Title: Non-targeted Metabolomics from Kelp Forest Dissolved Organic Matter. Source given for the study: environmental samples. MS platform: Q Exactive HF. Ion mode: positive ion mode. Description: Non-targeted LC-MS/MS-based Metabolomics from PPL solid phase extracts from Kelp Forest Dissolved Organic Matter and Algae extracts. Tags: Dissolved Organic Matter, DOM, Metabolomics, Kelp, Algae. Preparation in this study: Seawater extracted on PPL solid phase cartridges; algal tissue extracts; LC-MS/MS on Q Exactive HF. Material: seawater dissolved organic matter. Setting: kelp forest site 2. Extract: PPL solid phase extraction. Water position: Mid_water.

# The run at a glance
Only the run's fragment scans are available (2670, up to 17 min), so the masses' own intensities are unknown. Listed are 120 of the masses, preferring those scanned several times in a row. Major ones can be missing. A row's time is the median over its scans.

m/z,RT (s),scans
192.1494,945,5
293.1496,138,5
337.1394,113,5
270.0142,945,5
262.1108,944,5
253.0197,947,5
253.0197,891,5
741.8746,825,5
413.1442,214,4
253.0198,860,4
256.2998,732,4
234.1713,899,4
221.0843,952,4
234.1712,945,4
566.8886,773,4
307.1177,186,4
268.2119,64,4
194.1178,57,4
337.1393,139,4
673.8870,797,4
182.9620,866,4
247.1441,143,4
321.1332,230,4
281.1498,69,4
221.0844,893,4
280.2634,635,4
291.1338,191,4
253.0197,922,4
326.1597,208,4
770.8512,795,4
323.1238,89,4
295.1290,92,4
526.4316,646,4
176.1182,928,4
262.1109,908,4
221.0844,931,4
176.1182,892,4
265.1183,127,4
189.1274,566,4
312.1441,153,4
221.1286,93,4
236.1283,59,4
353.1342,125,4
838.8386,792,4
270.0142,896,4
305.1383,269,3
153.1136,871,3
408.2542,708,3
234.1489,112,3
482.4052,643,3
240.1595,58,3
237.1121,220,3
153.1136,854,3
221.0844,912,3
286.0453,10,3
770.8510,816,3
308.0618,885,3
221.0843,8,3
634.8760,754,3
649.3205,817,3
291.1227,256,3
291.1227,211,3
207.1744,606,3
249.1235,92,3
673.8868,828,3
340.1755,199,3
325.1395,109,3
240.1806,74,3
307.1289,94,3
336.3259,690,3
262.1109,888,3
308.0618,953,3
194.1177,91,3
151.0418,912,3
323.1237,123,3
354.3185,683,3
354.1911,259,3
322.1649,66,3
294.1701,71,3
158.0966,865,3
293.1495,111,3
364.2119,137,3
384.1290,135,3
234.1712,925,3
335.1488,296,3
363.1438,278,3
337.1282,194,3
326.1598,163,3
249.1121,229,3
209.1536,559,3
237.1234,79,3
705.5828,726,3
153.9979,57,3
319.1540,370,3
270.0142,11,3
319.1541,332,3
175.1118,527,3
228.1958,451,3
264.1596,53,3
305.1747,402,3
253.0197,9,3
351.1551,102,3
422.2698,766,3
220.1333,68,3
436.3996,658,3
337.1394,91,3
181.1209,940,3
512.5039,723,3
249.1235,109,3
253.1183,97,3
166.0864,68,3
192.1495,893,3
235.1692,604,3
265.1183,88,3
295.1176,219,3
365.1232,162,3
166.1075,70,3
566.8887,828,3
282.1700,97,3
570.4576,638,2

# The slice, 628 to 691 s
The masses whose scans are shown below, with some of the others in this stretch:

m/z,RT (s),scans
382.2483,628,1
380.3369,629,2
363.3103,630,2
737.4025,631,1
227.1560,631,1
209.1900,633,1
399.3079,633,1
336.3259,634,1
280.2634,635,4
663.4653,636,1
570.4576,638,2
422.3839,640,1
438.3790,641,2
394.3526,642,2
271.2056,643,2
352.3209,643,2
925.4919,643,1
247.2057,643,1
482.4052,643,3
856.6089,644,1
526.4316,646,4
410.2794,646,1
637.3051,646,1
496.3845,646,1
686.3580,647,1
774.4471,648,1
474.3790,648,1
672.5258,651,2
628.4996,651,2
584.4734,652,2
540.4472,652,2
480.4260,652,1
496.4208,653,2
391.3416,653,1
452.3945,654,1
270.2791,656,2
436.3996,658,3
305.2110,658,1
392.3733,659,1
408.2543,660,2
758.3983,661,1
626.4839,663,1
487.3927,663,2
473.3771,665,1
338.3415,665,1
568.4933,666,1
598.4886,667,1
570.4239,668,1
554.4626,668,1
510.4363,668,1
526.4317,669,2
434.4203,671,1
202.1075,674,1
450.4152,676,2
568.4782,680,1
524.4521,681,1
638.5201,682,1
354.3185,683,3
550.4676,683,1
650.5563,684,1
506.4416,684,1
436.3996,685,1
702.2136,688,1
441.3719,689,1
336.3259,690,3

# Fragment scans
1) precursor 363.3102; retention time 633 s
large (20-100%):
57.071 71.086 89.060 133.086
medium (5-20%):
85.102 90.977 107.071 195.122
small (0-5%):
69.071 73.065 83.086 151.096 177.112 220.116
[M+H]+ of C20H42O5; probably 3,6,9,12-Tetraoxatetracosan-1-ol, CCCCCCCCCCCCOCCOCCOCCOCCO or a near isomer.
Annotated peaks:
m/z 57.071 C4H9+
m/z 71.086 C5H11+
m/z 85.102 C6H13+
m/z 107.071 C4H11O3+
m/z 151.096 C6H15O4+
m/z 195.122 C8H19O5+ (loss of C12H24)

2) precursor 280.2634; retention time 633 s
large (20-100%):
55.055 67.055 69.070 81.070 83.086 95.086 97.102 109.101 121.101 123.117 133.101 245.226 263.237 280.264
A weak lead: FA 18:2 amide, C18H33NO, [M+H]+.
Annotated peaks:
m/z 55.055 C4H7+
m/z 67.055 C5H7+
m/z 69.070 C5H9+
m/z 81.070 C6H9+ (loss of C12H25NO)
m/z 83.086 C6H11+ (loss of C12H23NO)
m/z 95.086 C7H11+ (loss of C11H23NO)
m/z 97.102 C7H13+ (loss of C11H21NO)
m/z 109.101 C8H13+ (loss of C10H21NO)
m/z 121.101 C9H13+ (loss of C9H21NO)
m/z 123.117 C9H15+ (loss of C9H19NO)
m/z 133.101 C10H13+
m/z 245.226 C18H29+ (loss of H2O + NH3)
m/z 280.264 C18H34NO+ precursor

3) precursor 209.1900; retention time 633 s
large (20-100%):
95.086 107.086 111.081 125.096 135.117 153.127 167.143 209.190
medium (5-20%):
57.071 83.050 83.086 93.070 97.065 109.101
Composition C14H25O+; not identified further.
Annotated peaks:
m/z 57.071 C4H9+ (loss of C10H16O)
m/z 83.050 C5H7O+ (loss of C9H18)
m/z 83.086 C6H11+ (loss of C8H14O)
m/z 93.070 C7H9+ (loss of C7H16O)
m/z 95.086 C7H11+ (loss of C7H14O)
m/z 97.065 C6H9O+ (loss of C8H16)
m/z 107.086 C8H11+ (loss of C6H14O)
m/z 109.101 C8H13+ (loss of C6H12O)
m/z 111.081 C7H11O+ (loss of C7H14)
m/z 125.096 C8H13O+ (loss of C6H12)
m/z 135.117 C10H15+ (loss of C4H10O)
m/z 153.127 C10H17O+ (loss of C4H8)
m/z 167.143 C11H19O+ (loss of C3H6)
m/z 209.190 C14H25O+ precursor

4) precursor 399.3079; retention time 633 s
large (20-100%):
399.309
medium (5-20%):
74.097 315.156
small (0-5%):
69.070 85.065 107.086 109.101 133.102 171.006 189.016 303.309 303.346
Best ion formula, uncertain: C21H44NaO5+. Another ion of the same compound would help confirm this.

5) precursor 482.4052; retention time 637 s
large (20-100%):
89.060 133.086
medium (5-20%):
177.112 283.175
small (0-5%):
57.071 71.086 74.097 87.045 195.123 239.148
Ion C25H56NO7+, likely [M+NH4]+ of C25H52O7; structure open. Likely class: Organooxygen compounds.
Annotated peaks:
m/z 283.175 C12H27O7+ (loss of C13H29N)
Chance of each structure for C25H52O7 [M+NH4]+:
CCCCCCCCCCCCCOCCOCCOCCOCCOCCOCCO, p=21%
CCCCCCCCCCCC(C)OCCOCCOCCOCCOCCOCCO (in silico), p=12%
CC(C)CCCCCCCCCCOCCOCCOCCOCCOCCOCCO, p=3%
not listed, p=64%

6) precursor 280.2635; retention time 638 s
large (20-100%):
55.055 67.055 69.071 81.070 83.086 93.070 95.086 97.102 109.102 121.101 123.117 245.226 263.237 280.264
A weak lead: FA 18:2 amide, C18H33NO, [M+H]+.
Annotated peaks:
m/z 55.055 C4H7+
m/z 67.055 C5H7+
m/z 69.071 C5H9+
m/z 81.070 C6H9+ (loss of C12H25NO)
m/z 83.086 C6H11+ (loss of C12H23NO)
m/z 93.070 C7H9+ (loss of C11H25NO)
m/z 95.086 C7H11+ (loss of C11H23NO)
m/z 97.102 C7H13+ (loss of C11H21NO)
m/z 109.102 C8H13+ (loss of C10H21NO)
m/z 121.101 C9H13+ (loss of C9H21NO)
m/z 123.117 C9H15+ (loss of C9H19NO)
m/z 245.226 C18H29+ (loss of H2O + NH3)
m/z 263.237 C18H31O+ (loss of NH3)
m/z 280.264 C18H34NO+ precursor

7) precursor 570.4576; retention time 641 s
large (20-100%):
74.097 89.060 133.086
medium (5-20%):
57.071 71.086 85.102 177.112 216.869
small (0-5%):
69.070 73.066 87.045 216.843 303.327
Best ion formula, uncertain: C29H64NO9+. Likely class: Organooxygen compounds.
Annotated peaks:
m/z 57.071 C4H9+
m/z 71.086 C5H11+
m/z 85.102 C6H13+
m/z 89.060 C4H9O2+
m/z 133.086 C6H13O3+

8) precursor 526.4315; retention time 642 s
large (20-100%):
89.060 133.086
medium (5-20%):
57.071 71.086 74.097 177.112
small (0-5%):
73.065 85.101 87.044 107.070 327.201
Ion C27H60NO8+, likely [M+NH4]+ of C27H56O8; structure open.
Annotated peaks:
m/z 57.071 C4H9+
m/z 71.086 C5H11+
Chance of each structure for C27H56O8 [M+NH4]+:
CCCCCCCCCCCCCOCCOCCOCCOCCOCCOCCOCCO, p=19%
CCCCCCCCCCCC(C)OCCOCCOCCOCCOCCOCCOCCO (in silico), p=10%
not listed, p=71%

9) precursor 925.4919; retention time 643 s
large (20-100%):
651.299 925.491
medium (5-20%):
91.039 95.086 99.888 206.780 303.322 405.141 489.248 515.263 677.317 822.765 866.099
Fragments with one fitting formula: 95.086 C7H11+, 91.039 C3H7O3+.

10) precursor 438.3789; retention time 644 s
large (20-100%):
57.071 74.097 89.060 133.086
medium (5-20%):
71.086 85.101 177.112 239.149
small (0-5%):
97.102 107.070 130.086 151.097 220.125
Composition C23H52NO6+; not identified further.
Annotated peaks:
m/z 57.071 C4H9+
m/z 71.086 C5H11+
m/z 85.101 C6H13+
m/z 239.149 C10H23O6+ (loss of C13H29N)

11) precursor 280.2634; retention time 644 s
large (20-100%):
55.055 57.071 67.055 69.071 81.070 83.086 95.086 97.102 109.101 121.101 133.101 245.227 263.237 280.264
A weak lead: FA 18:2 amide, C18H33NO, [M+H]+.
Annotated peaks:
m/z 55.055 C4H7+
m/z 57.071 C4H9+
m/z 67.055 C5H7+
m/z 69.071 C5H9+
m/z 81.070 C6H9+ (loss of C12H25NO)
m/z 83.086 C6H11+ (loss of C12H23NO)
m/z 95.086 C7H11+ (loss of C11H23NO)
m/z 97.102 C7H13+ (loss of C11H21NO)
m/z 109.101 C8H13+ (loss of C10H21NO)
m/z 121.101 C9H13+ (loss of C9H21NO)
m/z 133.101 C10H13+
m/z 245.227 C18H29+ (loss of H2O + NH3)
m/z 263.237 C18H31O+ (loss of NH3)
m/z 280.264 C18H34NO+ precursor

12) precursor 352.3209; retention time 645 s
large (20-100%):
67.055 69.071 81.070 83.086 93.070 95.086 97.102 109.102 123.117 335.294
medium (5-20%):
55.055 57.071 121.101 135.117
A weak lead: FA 22:3, C22H38O2, [M+NH4]+.
Annotated peaks:
m/z 55.055 C4H7+
m/z 57.071 C4H9+
m/z 67.055 C5H7+
m/z 69.071 C5H9+
m/z 81.070 C6H9+
m/z 83.086 C6H11+
m/z 93.070 C7H9+
m/z 95.086 C7H11+
m/z 97.102 C7H13+
m/z 109.102 C8H13+
m/z 121.101 C9H13+
m/z 123.117 C9H15+
m/z 135.117 C10H15+

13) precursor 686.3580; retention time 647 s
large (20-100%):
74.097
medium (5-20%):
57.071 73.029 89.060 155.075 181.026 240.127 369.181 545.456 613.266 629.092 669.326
Best ion formula, uncertain: C34H58NO9P2+. A better scan would help confirm this.
Annotated peaks:
m/z 57.071 C4H9+
m/z 73.029 C3H5O2+
m/z 181.026 C5H10O5P+

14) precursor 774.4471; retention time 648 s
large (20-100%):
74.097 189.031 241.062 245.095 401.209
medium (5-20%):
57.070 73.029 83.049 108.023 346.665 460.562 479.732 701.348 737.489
Fragments with one fitting formula: 83.049 C5H7O+, 74.097 C4H12N+, 73.029 C3H5O2+, 57.070 C4H9+.

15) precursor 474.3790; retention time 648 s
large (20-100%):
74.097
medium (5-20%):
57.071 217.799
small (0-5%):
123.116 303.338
Fragments with one fitting formula: 74.097 C4H12N+. Tentative formulas, best first: C26H52NO6+, score 0.48.

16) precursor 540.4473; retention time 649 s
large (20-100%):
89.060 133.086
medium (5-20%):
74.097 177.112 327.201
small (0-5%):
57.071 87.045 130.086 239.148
[M+NH4]+ of C28H58O8; a weak lead is CCCCCCCCCCCCCCOCCOCCOCCOCCOCCOCCOCCO or something close to it.

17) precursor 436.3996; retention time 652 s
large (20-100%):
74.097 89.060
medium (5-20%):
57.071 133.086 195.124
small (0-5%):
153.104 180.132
Best ion formula, uncertain: C24H54NO5+. Likely class: Organooxygen compounds.
Annotated peaks:
m/z 57.071 C4H9+
m/z 195.124 C8H19O5+

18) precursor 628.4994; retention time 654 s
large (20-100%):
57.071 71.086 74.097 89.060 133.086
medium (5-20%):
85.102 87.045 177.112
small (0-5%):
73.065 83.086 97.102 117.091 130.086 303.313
Best ion formula, uncertain: C32H70NO10+.
Annotated peaks:
m/z 57.071 C4H9+
m/z 71.086 C5H11+
m/z 73.065 C4H9O+
m/z 85.102 C6H13+
m/z 87.045 C4H7O2+
m/z 89.060 C4H9O2+
m/z 133.086 C6H13O3+

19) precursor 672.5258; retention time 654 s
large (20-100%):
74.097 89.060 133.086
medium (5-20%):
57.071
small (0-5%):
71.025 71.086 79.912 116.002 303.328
Best ion formula, uncertain: C34H74NO11+. Likely class: Organooxygen compounds.
Annotated peaks:
m/z 57.071 C4H9+
m/z 71.086 C5H11+
m/z 89.060 C4H9O2+
m/z 133.086 C6H13O3+

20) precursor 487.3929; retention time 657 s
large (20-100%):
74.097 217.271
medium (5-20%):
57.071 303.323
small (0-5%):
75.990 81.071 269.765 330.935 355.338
Fragments with one fitting formula: 74.097 C4H12N+, 57.071 C4H9+. Tentative formulas, best first: C27H55N2O3S+, score 0.23.

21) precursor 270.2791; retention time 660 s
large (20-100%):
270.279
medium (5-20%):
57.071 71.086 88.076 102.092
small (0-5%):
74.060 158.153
[M+H]+ of C17H35NO; a weak lead is Heptadecanamide, CCCCCCCCCCCCCCCCC(N)=O or something close to it.
Annotated peaks:
m/z 57.071 C4H9+
m/z 71.086 C5H11+ (loss of C12H25NO)
m/z 74.060 C3H8NO+ (loss of C14H28)
m/z 88.076 C4H10NO+ (loss of C13H26)
m/z 102.092 C5H12NO+ (loss of C12H24)
m/z 270.279 C17H36NO+ precursor

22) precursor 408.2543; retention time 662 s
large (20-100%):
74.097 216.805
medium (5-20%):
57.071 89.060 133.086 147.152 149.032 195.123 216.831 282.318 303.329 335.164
Fragments with one fitting formula: 133.086 C6H13O3+, 89.060 C4H9O2+, 74.097 C4H12N+. Tentative formulas, best first: C26H34NO3+, score 0.13.

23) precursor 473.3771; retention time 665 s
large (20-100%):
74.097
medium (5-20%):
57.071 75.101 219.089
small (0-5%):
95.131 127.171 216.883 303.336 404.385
Fragments with one fitting formula: 74.097 C4H12N+. Tentative formulas, best first: C26H53N2O3S+, score 0.14.

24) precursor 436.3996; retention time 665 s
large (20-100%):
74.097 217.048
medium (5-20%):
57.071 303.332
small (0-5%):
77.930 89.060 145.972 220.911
Composition C24H54NO5+; not identified further. A better scan would help confirm this.
Annotated peaks:
m/z 57.071 C4H9+

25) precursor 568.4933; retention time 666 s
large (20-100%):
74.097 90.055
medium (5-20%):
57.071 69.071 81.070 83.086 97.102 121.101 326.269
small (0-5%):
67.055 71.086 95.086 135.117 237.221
[M+H]+ of C34H65NO5; a weak lead is CC(C)CCCCCCCCCCCC(=O)OC(CCCCCCCCCCCC(C)C)CC(=O)NCC(=O)O or something close to it.
Annotated peaks:
m/z 57.071 C4H9+
m/z 69.071 C5H9+
m/z 71.086 C5H11+
m/z 74.097 C4H12N+
m/z 81.070 C6H9+
m/z 83.086 C6H11+
m/z 90.055 C3H8NO2+
m/z 95.086 C7H11+
m/z 97.102 C7H13+
m/z 121.101 C9H13+
m/z 135.117 C10H15+

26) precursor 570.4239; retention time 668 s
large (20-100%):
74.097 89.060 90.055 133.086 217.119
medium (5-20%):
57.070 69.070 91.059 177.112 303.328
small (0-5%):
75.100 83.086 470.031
Fragments with one fitting formula: 133.086 C6H13O3+, 90.055 C3H8NO2+, 89.060 C4H9O2+, 74.097 C4H12N+, 69.070 C5H9+, 57.070 C4H9+.

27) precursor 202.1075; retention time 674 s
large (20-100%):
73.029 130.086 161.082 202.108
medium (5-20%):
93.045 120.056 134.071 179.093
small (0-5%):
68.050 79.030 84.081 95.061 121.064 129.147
Composition C9H16NO4+; not identified further. A better scan would help confirm this.
Annotated peaks:
m/z 73.029 C3H5O2+ (loss of C6H11NO2)
m/z 130.086 C6H12NO2+ (loss of C3H4O2)
m/z 161.082 C7H13O4+ (loss of C2H3N)
m/z 202.108 C9H16NO4+ precursor

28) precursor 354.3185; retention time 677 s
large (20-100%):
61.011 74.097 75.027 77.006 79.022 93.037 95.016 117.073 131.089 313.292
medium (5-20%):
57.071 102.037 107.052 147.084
Fragments with one fitting formula: 74.097 C4H12N+.

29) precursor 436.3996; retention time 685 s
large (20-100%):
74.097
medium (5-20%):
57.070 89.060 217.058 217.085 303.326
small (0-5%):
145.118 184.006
Composition C24H54NO5+; not identified further. Likely class: Organooxygen compounds. A better scan would help confirm this.
Annotated peaks:
m/z 57.070 C4H9+

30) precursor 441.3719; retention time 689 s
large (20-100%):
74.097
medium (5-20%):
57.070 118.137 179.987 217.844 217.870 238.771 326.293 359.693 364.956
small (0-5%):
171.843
Fragments with one fitting formula: 74.097 C4H12N+, 57.070 C4H9+.

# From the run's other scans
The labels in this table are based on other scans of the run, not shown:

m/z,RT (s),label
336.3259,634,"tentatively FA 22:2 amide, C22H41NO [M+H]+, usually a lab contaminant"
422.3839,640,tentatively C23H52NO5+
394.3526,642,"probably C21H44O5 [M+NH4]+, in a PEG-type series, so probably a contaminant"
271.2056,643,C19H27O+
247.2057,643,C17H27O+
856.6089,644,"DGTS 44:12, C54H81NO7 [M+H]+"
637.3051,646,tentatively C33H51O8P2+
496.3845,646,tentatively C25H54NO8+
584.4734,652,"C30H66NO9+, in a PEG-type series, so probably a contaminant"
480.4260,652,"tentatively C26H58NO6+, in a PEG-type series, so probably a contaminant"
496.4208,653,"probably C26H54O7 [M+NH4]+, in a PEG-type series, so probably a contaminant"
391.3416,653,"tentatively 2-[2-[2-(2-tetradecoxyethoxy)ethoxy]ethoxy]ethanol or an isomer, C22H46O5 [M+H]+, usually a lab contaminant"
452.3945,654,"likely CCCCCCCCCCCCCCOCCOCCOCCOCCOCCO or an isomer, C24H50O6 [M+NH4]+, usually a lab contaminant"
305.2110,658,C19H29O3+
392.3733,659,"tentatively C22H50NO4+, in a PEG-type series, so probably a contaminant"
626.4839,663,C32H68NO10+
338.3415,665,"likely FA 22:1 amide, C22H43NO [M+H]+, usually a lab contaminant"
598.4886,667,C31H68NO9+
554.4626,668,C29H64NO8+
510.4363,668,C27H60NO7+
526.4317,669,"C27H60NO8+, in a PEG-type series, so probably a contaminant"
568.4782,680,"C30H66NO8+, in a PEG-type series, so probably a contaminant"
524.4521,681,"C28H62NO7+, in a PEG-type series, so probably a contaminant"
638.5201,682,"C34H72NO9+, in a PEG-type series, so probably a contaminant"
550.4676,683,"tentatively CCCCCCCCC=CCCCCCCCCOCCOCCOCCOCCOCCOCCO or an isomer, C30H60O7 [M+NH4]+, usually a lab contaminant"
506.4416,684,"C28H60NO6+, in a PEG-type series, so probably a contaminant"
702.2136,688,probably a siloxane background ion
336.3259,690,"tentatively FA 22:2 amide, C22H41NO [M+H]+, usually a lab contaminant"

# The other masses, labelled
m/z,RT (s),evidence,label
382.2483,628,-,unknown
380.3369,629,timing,"probably [M+NH4]+ of the molecule that gives 363.3103 (likely 3,6,9,12-Tetraoxatetracosan-1-ol or an isomer), usually a lab contaminant"
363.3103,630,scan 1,"likely 3,6,9,12-Tetraoxatetracosan-1-ol or an isomer, C20H42O5 [M+H]+, usually a lab contaminant"
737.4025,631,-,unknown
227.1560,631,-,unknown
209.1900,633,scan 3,C14H25O+
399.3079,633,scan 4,tentatively C21H44NaO5+
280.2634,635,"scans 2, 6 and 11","tentatively FA 18:2 amide, C18H33NO [M+H]+"
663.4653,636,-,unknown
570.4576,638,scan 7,"tentatively C29H64NO9+, in a PEG-type series, so probably a contaminant"
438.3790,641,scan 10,"C23H52NO6+, in a PEG-type series, so probably a contaminant"
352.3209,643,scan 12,"tentatively FA 22:3, C22H38O2 [M+NH4]+"
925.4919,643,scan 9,unknown
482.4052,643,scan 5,"probably C25H52O7 [M+NH4]+, in a PEG-type series, so probably a contaminant"
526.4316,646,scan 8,"probably C27H56O8 [M+NH4]+, in a PEG-type series, so probably a contaminant"
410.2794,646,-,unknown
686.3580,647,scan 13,tentatively C34H58NO9P2+
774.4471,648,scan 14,unknown
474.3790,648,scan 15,unknown
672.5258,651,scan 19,"tentatively C34H74NO11+, in a PEG-type series, so probably a contaminant"
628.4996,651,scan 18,"tentatively C32H70NO10+, in a PEG-type series, so probably a contaminant"
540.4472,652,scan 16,"tentatively CCCCCCCCCCCCCCOCCOCCOCCOCCOCCOCCOCCO or an isomer, C28H58O8 [M+NH4]+, usually a lab contaminant"
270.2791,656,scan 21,"tentatively Heptadecanamide or an isomer, C17H35NO [M+H]+, usually a lab contaminant"
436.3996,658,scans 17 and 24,"tentatively C24H54NO5+, in a PEG-type series, so probably a contaminant"
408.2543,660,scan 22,unknown
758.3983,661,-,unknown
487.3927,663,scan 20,unknown
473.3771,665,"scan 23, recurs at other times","unknown (perhaps background, or a peak's tail)"
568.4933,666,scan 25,"tentatively CC(C)CCCCCCCCCCCC(=O)OC(CCCCCCCCCCCC(C)C)CC(=O)NCC(=O)O or an isomer, C34H65NO5 [M+H]+"
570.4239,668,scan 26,unknown
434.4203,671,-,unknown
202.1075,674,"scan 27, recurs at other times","probably C9H16NO4+ (perhaps background, or a peak's tail)"
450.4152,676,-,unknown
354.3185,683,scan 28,unknown
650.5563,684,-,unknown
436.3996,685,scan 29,"probably C24H54NO5+, in a PEG-type series, so probably a contaminant"
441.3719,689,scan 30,unknown

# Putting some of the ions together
- At 630 s, 2 masses probably come from one molecule, likely 3,6,9,12-Tetraoxatetracosan-1-ol or an isomer (C20H42O5), usually a lab contaminant: 363.3103 [M+H]+ and 380.3369 [M+NH4]+.